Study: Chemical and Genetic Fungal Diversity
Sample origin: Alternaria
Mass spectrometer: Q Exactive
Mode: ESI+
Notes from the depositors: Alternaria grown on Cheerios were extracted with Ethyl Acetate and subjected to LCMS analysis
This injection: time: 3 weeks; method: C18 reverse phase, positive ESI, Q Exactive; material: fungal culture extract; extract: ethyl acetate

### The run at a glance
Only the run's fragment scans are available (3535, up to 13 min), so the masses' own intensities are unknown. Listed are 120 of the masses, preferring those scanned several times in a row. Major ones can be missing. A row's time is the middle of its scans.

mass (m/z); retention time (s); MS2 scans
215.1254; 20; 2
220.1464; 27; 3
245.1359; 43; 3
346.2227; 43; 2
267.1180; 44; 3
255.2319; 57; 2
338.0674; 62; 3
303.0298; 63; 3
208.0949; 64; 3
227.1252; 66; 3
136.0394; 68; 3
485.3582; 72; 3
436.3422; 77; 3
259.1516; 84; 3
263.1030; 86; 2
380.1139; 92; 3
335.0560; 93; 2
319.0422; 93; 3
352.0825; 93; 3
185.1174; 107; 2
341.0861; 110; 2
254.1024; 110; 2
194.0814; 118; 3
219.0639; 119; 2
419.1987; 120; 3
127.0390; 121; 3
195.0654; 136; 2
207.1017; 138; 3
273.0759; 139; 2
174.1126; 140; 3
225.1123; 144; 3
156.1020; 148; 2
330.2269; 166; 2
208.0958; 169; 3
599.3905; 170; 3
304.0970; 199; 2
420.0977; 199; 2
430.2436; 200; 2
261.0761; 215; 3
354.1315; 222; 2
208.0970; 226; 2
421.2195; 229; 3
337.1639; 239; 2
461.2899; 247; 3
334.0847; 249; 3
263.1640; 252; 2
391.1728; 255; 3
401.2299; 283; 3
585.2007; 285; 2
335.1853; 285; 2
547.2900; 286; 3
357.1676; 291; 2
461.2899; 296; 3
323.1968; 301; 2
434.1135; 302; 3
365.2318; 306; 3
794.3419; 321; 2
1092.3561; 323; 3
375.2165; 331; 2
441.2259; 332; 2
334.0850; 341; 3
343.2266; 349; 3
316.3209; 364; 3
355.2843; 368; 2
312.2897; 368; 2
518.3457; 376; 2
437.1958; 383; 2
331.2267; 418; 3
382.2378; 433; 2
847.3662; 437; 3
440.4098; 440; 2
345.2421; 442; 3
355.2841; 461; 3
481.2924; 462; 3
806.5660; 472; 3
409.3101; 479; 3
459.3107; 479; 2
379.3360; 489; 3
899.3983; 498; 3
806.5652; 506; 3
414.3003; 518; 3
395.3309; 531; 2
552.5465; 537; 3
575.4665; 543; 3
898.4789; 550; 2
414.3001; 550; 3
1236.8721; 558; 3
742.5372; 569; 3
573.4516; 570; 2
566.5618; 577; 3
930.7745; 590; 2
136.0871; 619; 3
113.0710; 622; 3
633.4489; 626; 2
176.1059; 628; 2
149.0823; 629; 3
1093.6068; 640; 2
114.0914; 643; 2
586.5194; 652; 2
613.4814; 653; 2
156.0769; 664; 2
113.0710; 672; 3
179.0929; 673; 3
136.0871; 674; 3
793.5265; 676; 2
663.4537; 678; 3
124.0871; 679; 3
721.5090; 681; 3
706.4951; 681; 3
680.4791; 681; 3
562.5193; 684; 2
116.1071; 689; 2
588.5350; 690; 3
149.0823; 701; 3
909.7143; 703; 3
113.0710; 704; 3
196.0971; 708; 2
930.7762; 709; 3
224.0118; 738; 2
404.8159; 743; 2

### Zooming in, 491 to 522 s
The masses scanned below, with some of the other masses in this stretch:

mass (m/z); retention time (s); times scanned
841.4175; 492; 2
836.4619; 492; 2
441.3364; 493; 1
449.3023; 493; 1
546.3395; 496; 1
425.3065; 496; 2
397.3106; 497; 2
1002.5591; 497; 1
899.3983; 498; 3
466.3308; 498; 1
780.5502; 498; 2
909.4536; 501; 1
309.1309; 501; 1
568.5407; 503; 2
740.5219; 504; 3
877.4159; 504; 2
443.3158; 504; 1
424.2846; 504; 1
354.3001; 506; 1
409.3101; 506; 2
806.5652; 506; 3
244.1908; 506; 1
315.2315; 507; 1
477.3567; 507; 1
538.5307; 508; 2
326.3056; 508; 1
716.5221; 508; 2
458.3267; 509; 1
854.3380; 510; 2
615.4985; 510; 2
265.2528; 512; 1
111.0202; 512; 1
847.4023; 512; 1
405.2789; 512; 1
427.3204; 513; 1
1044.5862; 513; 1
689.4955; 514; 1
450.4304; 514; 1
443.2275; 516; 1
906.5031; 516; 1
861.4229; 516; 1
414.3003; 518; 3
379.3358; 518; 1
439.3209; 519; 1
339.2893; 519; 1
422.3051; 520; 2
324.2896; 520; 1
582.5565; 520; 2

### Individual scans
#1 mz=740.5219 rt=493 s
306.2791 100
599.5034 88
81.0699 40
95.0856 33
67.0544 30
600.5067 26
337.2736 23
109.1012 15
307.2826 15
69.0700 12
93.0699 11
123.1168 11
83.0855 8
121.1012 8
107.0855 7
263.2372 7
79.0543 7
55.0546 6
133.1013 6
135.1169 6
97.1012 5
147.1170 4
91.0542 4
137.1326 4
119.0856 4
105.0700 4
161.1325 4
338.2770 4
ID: [M+H]+ of PE 36:4, C41H74NO8P (rule-based lipid annotation).
Assigned peaks:
- 55.0546 = C4H7+
- 67.0544 = C5H7+
- 69.0700 = C5H9+
- 79.0543 = C6H7+
- 81.0699 = C6H9+
- 83.0855 = C6H11+
- 91.0542 = C7H7+
- 93.0699 = C7H9+
- 95.0856 = C7H11+
- 97.1012 = C7H13+
- 105.0700 = C8H9+
- 107.0855 = C8H11+
- 109.1012 = C8H13+
- 119.0856 = C9H11+
- 121.1012 = C9H13+
- 123.1168 = C9H15+
- 133.1013 = C10H13+
- 135.1169 = C10H15+
- 137.1326 = C10H17+
- 147.1170 = C11H15+
- 263.2372 = C18H31O+
- 306.2791 = C20H36NO+
- 337.2736 = C21H37O3+
- 599.5034 = C39H67O4+

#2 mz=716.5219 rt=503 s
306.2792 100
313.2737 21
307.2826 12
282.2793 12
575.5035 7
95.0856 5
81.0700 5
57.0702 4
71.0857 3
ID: Lipid PE 34:2 (C39H74NO8P, [M+H]+); chains and positions are not fixed.
Assigned peaks:
- 57.0702 = C4H9+
- 81.0700 = C6H9+
- 95.0856 = C7H11+
- 282.2793 = C18H36NO+
- 306.2792 = C20H36NO+
- 313.2737 = C19H37O3+
- 575.5035 = C37H67O4+

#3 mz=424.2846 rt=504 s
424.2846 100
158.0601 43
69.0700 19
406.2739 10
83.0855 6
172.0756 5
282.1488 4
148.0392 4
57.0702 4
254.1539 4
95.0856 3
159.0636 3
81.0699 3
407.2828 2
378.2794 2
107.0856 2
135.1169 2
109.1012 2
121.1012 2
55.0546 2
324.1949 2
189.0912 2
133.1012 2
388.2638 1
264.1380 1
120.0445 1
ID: The ion is C27H38NO3+.
Assigned peaks:
- 57.0702 = C4H9+
- 69.0700 = C5H9+
- 81.0699 = C6H9+
- 83.0855 = C6H11+
- 95.0856 = C7H11+
- 107.0856 = C8H11+
- 109.1012 = C8H13+
- 121.1012 = C9H13+
- 135.1169 = C10H15+
- 148.0392 = C8H6NO2+
- 158.0601 = C10H8NO+
- 172.0756 = C11H10NO+
- 254.1539 = C17H20NO+
- 282.1488 = C18H20NO2+
- 378.2794 = C26H36NO+ loss of CH2O2
- 406.2739 = C27H36NO2+ loss of H2O
- 424.2846 = C27H38NO3+ (precursor)

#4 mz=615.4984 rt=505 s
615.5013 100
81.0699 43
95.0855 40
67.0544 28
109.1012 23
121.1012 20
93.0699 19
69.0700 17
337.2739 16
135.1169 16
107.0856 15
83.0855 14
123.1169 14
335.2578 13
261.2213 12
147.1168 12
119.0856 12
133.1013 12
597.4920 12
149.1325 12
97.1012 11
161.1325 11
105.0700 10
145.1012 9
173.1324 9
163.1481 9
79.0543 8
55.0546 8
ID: C39H67O5+; most likely C39H66O5 as [M+H]+. No structure assigned. Class: Glycerolipids.
Assigned peaks:
- 55.0546 = C4H7+
- 67.0544 = C5H7+
- 69.0700 = C5H9+
- 79.0543 = C6H7+
- 81.0699 = C6H9+
- 83.0855 = C6H11+
- 93.0699 = C7H9+
- 95.0855 = C7H11+
- 97.1012 = C7H13+
- 105.0700 = C8H9+
- 107.0856 = C8H11+
- 109.1012 = C8H13+
- 119.0856 = C9H11+
- 121.1012 = C9H13+
- 123.1169 = C9H15+
- 133.1013 = C10H13+
- 135.1169 = C10H15+
- 145.1012 = C11H13+
- 147.1168 = C11H15+
- 149.1325 = C11H17+
- 161.1325 = C12H17+
- 163.1481 = C12H19+
- 173.1324 = C13H17+
- 261.2213 = C18H29O+
- 335.2578 = C21H35O3+
- 337.2739 = C21H37O3+
- 615.5013 = C39H67O5+ (precursor)

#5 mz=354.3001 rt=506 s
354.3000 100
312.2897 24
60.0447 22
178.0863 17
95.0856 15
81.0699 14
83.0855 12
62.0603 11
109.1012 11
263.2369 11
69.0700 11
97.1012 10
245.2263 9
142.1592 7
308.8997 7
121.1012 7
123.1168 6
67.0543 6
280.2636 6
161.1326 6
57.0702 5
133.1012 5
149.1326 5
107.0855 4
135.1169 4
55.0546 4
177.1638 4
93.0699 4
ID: The ion is C21H40NO3+.
Assigned peaks:
- 55.0546 = C4H7+
- 57.0702 = C4H9+
- 60.0447 = C2H6NO+
- 62.0603 = C2H8NO+
- 67.0543 = C5H7+
- 69.0700 = C5H9+
- 81.0699 = C6H9+
- 83.0855 = C6H11+
- 93.0699 = C7H9+
- 95.0856 = C7H11+
- 97.1012 = C7H13+
- 107.0855 = C8H11+
- 109.1012 = C8H13+
- 121.1012 = C9H13+
- 123.1168 = C9H15+
- 133.1012 = C10H13+
- 135.1169 = C10H15+
- 142.1592 = C9H20N+
- 149.1326 = C11H17+
- 161.1326 = C12H17+
- 177.1638 = C13H21+
- 245.2263 = C18H29+
- 263.2369 = C18H31O+ loss of C3H9NO2
- 280.2636 = C18H34NO+ loss of C3H6O2
- 312.2897 = C19H38NO2+ loss of C2H2O
- 354.3000 = C21H40NO3+ (precursor)

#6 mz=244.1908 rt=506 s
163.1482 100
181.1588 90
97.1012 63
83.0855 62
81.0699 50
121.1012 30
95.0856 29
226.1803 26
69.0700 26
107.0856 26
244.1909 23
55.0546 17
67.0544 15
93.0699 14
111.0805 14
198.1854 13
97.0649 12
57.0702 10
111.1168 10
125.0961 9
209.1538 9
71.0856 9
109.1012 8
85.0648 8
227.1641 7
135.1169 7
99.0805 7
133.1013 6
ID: Level 3: related to the [M+H]+ ion of Brassylic acid, O=C(O)CCCCCCCCCCCC(=O)O, with +HN -O (-0.9840 Da). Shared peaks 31, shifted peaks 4. Ion C13H26NO3+, neutral C13H25NO3. Likely change: O replaced by NH (such as acid to amide). The link is tentative.
Assigned peaks:
- 55.0546 = C4H7+
- 57.0702 = C4H9+
- 67.0544 = C5H7+
- 69.0700 = C5H9+
- 71.0856 = C5H11+
- 81.0699 = C6H9+
- 83.0855 = C6H11+
- 85.0648 = C5H9O+
- 93.0699 = C7H9+
- 95.0856 = C7H11+
- 97.0649 = C6H9O+
- 97.1012 = C7H13+
- 107.0856 = C8H11+
- 109.1012 = C8H13+
- 111.0805 = C7H11O+
- 121.1012 = C9H13+
- 125.0961 = C8H13O+
- 135.1169 = C10H15+
- 163.1482 = C12H19+
- 181.1588 = C12H21O+ loss of CH5NO2
- 198.1854 = C12H24NO+ loss of CH2O2
- 209.1538 = C13H21O2+ loss of H2O + NH3
- 226.1803 = C13H24NO2+ loss of H2O
- 227.1641 = C13H23O3+ loss of NH3
- 244.1909 = C13H26NO3+ (precursor)

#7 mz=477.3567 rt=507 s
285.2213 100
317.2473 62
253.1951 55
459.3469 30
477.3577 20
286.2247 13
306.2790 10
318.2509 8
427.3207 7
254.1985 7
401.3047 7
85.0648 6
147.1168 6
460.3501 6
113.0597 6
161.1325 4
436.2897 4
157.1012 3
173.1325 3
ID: The ion is C29H49O5+.
Assigned peaks:
- 85.0648 = C5H9O+
- 113.0597 = C6H9O2+
- 147.1168 = C11H15+
- 161.1325 = C12H17+
- 253.1951 = C19H25+
- 285.2213 = C20H29O+
- 317.2473 = C21H33O2+
- 401.3047 = C26H41O3+ loss of C3H8O2
- 427.3207 = C28H43O3+
- 459.3469 = C29H47O4+ loss of H2O
- 477.3577 = C29H49O5+ (precursor)

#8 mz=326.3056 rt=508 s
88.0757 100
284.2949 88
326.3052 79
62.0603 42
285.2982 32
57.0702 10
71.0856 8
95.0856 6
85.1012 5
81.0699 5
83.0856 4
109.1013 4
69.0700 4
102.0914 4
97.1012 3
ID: NAE 18:1, C20H39NO2, [M+H]+; N-acylethanolamine by its class-specific fragments.
Assigned peaks:
- 57.0702 = C4H9+
- 62.0603 = C2H8NO+
- 71.0856 = C5H11+
- 81.0699 = C6H9+
- 83.0856 = C6H11+
- 85.1012 = C6H13+
- 88.0757 = C4H10NO+
- 95.0856 = C7H11+
- 109.1013 = C8H13+
- 284.2949 = C18H38NO+ loss of C2H2O
- 326.3052 = C20H40NO2+ (precursor)

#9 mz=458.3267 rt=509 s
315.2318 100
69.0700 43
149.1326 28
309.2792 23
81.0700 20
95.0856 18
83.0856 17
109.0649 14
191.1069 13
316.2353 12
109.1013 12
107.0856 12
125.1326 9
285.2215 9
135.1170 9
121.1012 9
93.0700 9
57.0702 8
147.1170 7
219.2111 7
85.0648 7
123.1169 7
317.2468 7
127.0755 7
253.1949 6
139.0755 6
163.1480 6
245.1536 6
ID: The ion is C28H44NO4+.
Assigned peaks:
- 57.0702 = C4H9+
- 69.0700 = C5H9+
- 81.0700 = C6H9+
- 83.0856 = C6H11+
- 85.0648 = C5H9O+
- 93.0700 = C7H9+
- 95.0856 = C7H11+
- 107.0856 = C8H11+
- 109.0649 = C7H9O+
- 109.1013 = C8H13+
- 121.1012 = C9H13+
- 123.1169 = C9H15+
- 125.1326 = C9H17+
- 127.0755 = C7H11O2+
- 135.1170 = C10H15+
- 139.0755 = C8H11O2+
- 147.1170 = C11H15+
- 149.1326 = C11H17+
- 163.1480 = C12H19+
- 191.1069 = C12H15O2+
- 219.2111 = C16H27+
- 245.1536 = C16H21O2+
- 253.1949 = C19H25+
- 285.2215 = C20H29O+
- 309.2792 = C20H37O2+
- 315.2318 = C21H31O2+
- 317.2468 = C21H33O2+

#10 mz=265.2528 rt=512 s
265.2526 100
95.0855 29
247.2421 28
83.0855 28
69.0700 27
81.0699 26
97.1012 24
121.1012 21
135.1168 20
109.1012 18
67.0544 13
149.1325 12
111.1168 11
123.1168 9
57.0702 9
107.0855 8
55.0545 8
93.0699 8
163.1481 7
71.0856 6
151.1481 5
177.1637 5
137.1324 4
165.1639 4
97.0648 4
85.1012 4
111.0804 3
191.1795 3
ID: C18H34O2, seen as [M+H-H2O]+: FA 18:1. Compound class: fatty acid.
Assigned peaks:
- 55.0545 = C4H7+
- 57.0702 = C4H9+
- 67.0544 = C5H7+
- 69.0700 = C5H9+
- 71.0856 = C5H11+
- 81.0699 = C6H9+
- 83.0855 = C6H11+
- 85.1012 = C6H13+
- 93.0699 = C7H9+
- 95.0855 = C7H11+
- 97.0648 = C6H9O+
- 97.1012 = C7H13+
- 107.0855 = C8H11+
- 109.1012 = C8H13+
- 111.0804 = C7H11O+
- 111.1168 = C8H15+
- 121.1012 = C9H13+
- 123.1168 = C9H15+
- 135.1168 = C10H15+
- 137.1324 = C10H17+
- 149.1325 = C11H17+
- 151.1481 = C11H19+
- 163.1481 = C12H19+
- 165.1639 = C12H21+
- 177.1637 = C13H21+ loss of C5H12O
- 191.1795 = C14H23+ loss of C4H10O
- 247.2421 = C18H31+ loss of H2O
- 265.2526 = C18H33O+ (precursor)

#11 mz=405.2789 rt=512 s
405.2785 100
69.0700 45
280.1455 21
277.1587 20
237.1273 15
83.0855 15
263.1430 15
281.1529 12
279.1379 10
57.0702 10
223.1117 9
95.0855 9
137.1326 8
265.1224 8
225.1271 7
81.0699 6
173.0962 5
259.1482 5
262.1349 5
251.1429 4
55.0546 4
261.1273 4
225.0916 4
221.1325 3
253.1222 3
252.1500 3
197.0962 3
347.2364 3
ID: Ion formula probably C28H37O2+.
Assigned peaks:
- 55.0546 = C4H7+
- 57.0702 = C4H9+
- 69.0700 = C5H9+
- 81.0699 = C6H9+
- 83.0855 = C6H11+
- 95.0855 = C7H11+
- 137.1326 = C10H17+
- 173.0962 = C12H13O+
- 197.0962 = C14H13O+
- 221.1325 = C17H17+
- 223.1117 = C16H15O+
- 225.0916 = C15H13O2+
- 225.1271 = C16H17O+
- 237.1273 = C17H17O+
- 251.1429 = C18H19O+
- 253.1222 = C17H17O2+
- 259.1482 = C20H19+
- 261.1273 = C19H17O+
- 262.1349 = C19H18O+•
- 263.1430 = C19H19O+
- 265.1224 = C18H17O2+
- 277.1587 = C20H21O+
- 279.1379 = C19H19O2+
- 280.1455 = C19H20O2+•
- 281.1529 = C19H21O2+
- 347.2364 = C25H31O+ loss of C3H6O
- 405.2785 = C28H37O2+ (precursor)

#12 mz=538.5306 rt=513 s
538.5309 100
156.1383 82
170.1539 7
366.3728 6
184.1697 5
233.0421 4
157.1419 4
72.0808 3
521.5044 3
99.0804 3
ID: C33H68N3O2+; most likely C33H67N3O2 as [M+H]+. No structure assigned. Class: Fatty Acyls.
Assigned peaks:
- 156.1383 = C9H18NO+
- 170.1539 = C10H20NO+
- 184.1697 = C11H22NO+
- 366.3728 = C24H48NO+
- 538.5309 = C33H68N3O2+ (precursor)

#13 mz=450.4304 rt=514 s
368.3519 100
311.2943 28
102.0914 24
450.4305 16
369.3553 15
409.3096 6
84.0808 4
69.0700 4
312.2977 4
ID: The ion is C29H56NO2+.
Assigned peaks:
- 69.0700 = C5H9+
- 84.0808 = C5H10N+
- 102.0914 = C5H12NO+
- 311.2943 = C20H39O2+
- 368.3519 = C23H46NO2+ loss of C6H10
- 450.4305 = C29H56NO2+ (precursor)

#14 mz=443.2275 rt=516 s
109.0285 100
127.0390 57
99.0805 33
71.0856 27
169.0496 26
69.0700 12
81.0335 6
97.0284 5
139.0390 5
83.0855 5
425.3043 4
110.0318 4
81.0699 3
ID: The ion is C22H35O9+.
Assigned peaks:
- 69.0700 = C5H9+
- 71.0856 = C5H11+
- 81.0335 = C5H5O+
- 83.0855 = C6H11+
- 97.0284 = C5H5O2+
- 99.0805 = C6H11O+
- 109.0285 = C6H5O2+
- 127.0390 = C6H7O3+
- 139.0390 = C7H7O3+
- 169.0496 = C8H9O4+

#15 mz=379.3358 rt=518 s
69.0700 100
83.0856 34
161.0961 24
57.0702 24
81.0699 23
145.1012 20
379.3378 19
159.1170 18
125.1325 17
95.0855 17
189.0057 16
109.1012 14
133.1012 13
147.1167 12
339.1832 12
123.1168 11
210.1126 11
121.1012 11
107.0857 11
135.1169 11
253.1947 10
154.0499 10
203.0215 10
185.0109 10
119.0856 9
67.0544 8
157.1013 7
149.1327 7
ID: The ion is C28H43+. Class: Steroids and steroid derivatives.
Structure candidates, most likely first:
- Ergosterol, CC(C)C(C)C=CC(C)C1CCC2C3=CC=C4CC(O)CCC4(C)C3CCC21C as [M+H-H2O]+ (0.26)
- CC(C)C(C)C=CC(C)C1CCC2C3C(O)C=C4CC(O)CCC4(C)C3CCC12C as [M+H-2H2O]+ (0.08)
- CC1=C(C=CC2=CCCC3(C)C2CCC3C(C)C=CC(C)C(C)C)CC(O)CC1 as [M+H-H2O]+ (0.04)
- ergosta-7,22-diene-3beta,6beta-diol, CC(C)C(C)C=CC(C)C1CCC2C3=CC(O)C4CC(O)CCC4(C)C3CCC21C as [M+H-2H2O]+ (0.03)
- other (0.59)
Assigned peaks:
- 57.0702 = C4H9+
- 67.0544 = C5H7+
- 69.0700 = C5H9+
- 81.0699 = C6H9+
- 83.0856 = C6H11+
- 95.0855 = C7H11+
- 107.0857 = C8H11+
- 109.1012 = C8H13+
- 119.0856 = C9H11+
- 121.1012 = C9H13+
- 123.1168 = C9H15+
- 125.1325 = C9H17+
- 133.1012 = C10H13+
- 135.1169 = C10H15+
- 145.1012 = C11H13+
- 147.1167 = C11H15+
- 149.1327 = C11H17+
- 157.1013 = C12H13+
- 159.1170 = C12H15+
- 253.1947 = C19H25+
- 379.3378 = C28H43+ (precursor)

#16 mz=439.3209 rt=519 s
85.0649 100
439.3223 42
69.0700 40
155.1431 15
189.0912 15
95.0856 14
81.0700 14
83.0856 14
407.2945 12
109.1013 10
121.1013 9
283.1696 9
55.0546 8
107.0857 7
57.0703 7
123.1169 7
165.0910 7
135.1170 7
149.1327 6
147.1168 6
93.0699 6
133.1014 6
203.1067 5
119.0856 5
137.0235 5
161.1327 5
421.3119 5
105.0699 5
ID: The ion is C29H43O3+.
Assigned peaks:
- 55.0546 = C4H7+
- 57.0703 = C4H9+
- 69.0700 = C5H9+
- 81.0700 = C6H9+
- 83.0856 = C6H11+
- 85.0649 = C5H9O+
- 93.0699 = C7H9+
- 95.0856 = C7H11+
- 105.0699 = C8H9+
- 107.0857 = C8H11+
- 109.1013 = C8H13+
- 119.0856 = C9H11+
- 121.1013 = C9H13+
- 123.1169 = C9H15+
- 133.1014 = C10H13+
- 135.1170 = C10H15+
- 137.0235 = C7H5O3+
- 147.1168 = C11H15+
- 149.1327 = C11H17+
- 155.1431 = C10H19O+
- 161.1327 = C12H17+
- 165.0910 = C10H13O2+
- 189.0912 = C12H13O2+
- 203.1067 = C13H15O2+
- 283.1696 = C19H23O2+
- 407.2945 = C28H39O2+ loss of CH4O
- 439.3223 = C29H43O3+ (precursor)

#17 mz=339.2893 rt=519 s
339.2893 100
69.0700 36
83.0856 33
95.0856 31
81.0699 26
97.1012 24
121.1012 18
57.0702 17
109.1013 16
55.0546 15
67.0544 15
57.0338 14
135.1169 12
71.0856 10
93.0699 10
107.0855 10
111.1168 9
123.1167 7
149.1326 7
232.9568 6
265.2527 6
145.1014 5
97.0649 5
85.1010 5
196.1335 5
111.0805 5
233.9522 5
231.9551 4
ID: C21H39O3+; most likely C21H40O4 as [M+H-H2O]+. No structure assigned. Class: Glycerolipids.
Assigned peaks:
- 55.0546 = C4H7+
- 57.0338 = C3H5O+
- 57.0702 = C4H9+
- 67.0544 = C5H7+
- 69.0700 = C5H9+
- 71.0856 = C5H11+
- 81.0699 = C6H9+
- 83.0856 = C6H11+
- 85.1010 = C6H13+
- 93.0699 = C7H9+
- 95.0856 = C7H11+
- 97.0649 = C6H9O+
- 97.1012 = C7H13+
- 107.0855 = C8H11+
- 109.1013 = C8H13+
- 111.0805 = C7H11O+
- 111.1168 = C8H15+
- 121.1012 = C9H13+
- 123.1167 = C9H15+
- 135.1169 = C10H15+
- 145.1014 = C11H13+
- 149.1326 = C11H17+
- 265.2527 = C18H33O+ loss of C3H6O2
- 339.2893 = C21H39O3+ (precursor)

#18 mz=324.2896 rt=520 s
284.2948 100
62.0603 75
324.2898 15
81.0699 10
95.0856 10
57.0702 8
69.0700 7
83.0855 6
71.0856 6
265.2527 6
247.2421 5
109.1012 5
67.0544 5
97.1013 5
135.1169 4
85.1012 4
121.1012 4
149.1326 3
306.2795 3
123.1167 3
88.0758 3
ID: NAE 18:2, C20H37NO2, [M+H]+; N-acylethanolamine by its class-specific fragments.
Assigned peaks:
- 57.0702 = C4H9+
- 62.0603 = C2H8NO+
- 67.0544 = C5H7+
- 69.0700 = C5H9+
- 71.0856 = C5H11+
- 81.0699 = C6H9+
- 83.0855 = C6H11+
- 95.0856 = C7H11+
- 97.1013 = C7H13+
- 109.1012 = C8H13+
- 135.1169 = C10H15+
- 247.2421 = C18H31+ loss of C2H7NO2
- 265.2527 = C18H33O+ loss of C2H5NO
- 324.2898 = C20H38NO2+ (precursor)

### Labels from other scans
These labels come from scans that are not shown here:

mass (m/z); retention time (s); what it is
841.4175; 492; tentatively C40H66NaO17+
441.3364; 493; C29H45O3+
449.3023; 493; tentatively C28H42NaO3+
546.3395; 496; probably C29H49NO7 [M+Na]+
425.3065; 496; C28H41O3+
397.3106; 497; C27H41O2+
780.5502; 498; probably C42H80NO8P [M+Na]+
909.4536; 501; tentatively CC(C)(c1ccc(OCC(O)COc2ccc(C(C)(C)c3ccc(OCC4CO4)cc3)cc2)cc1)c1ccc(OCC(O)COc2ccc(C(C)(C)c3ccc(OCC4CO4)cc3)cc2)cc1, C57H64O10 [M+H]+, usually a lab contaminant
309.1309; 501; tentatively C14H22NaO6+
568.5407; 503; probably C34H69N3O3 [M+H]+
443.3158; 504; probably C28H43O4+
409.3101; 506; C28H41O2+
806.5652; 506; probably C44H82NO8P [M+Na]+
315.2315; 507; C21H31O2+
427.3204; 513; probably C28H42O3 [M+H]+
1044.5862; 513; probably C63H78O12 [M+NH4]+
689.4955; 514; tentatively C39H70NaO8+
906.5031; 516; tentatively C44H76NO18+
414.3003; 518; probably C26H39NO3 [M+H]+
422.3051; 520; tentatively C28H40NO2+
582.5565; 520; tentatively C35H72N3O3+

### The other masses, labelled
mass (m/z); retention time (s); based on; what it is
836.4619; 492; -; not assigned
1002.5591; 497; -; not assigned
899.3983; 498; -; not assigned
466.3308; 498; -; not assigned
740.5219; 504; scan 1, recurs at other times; PE 36:4, C41H74NO8P [M+H]+ (perhaps background, or a peak's tail)
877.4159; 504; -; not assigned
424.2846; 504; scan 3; C27H38NO3+
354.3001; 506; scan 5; C21H40NO3+
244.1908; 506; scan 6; probably C13H25NO3 [M+H]+
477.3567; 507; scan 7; C29H49O5+
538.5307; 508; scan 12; probably C33H67N3O2 [M+H]+
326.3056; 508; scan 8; NAE 18:1, C20H39NO2 [M+H]+
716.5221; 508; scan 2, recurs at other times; PE 34:2, C39H74NO8P [M+H]+ (perhaps background, or a peak's tail)
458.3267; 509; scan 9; C28H44NO4+
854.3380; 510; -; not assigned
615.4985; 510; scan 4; probably C39H66O5 [M+H]+
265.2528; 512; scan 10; putatively FA 18:1, C18H34O2 [M+H-H2O]+
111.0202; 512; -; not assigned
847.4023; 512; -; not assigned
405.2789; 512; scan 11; tentatively C28H37O2+
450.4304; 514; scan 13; C29H56NO2+
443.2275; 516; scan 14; C22H35O9+
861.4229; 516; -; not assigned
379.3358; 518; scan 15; C28H43+
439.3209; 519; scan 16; C29H43O3+
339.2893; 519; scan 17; probably C21H40O4 [M+H-H2O]+
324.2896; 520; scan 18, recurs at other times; NAE 18:2, C20H37NO2 [M+H]+ (perhaps background, or a peak's tail)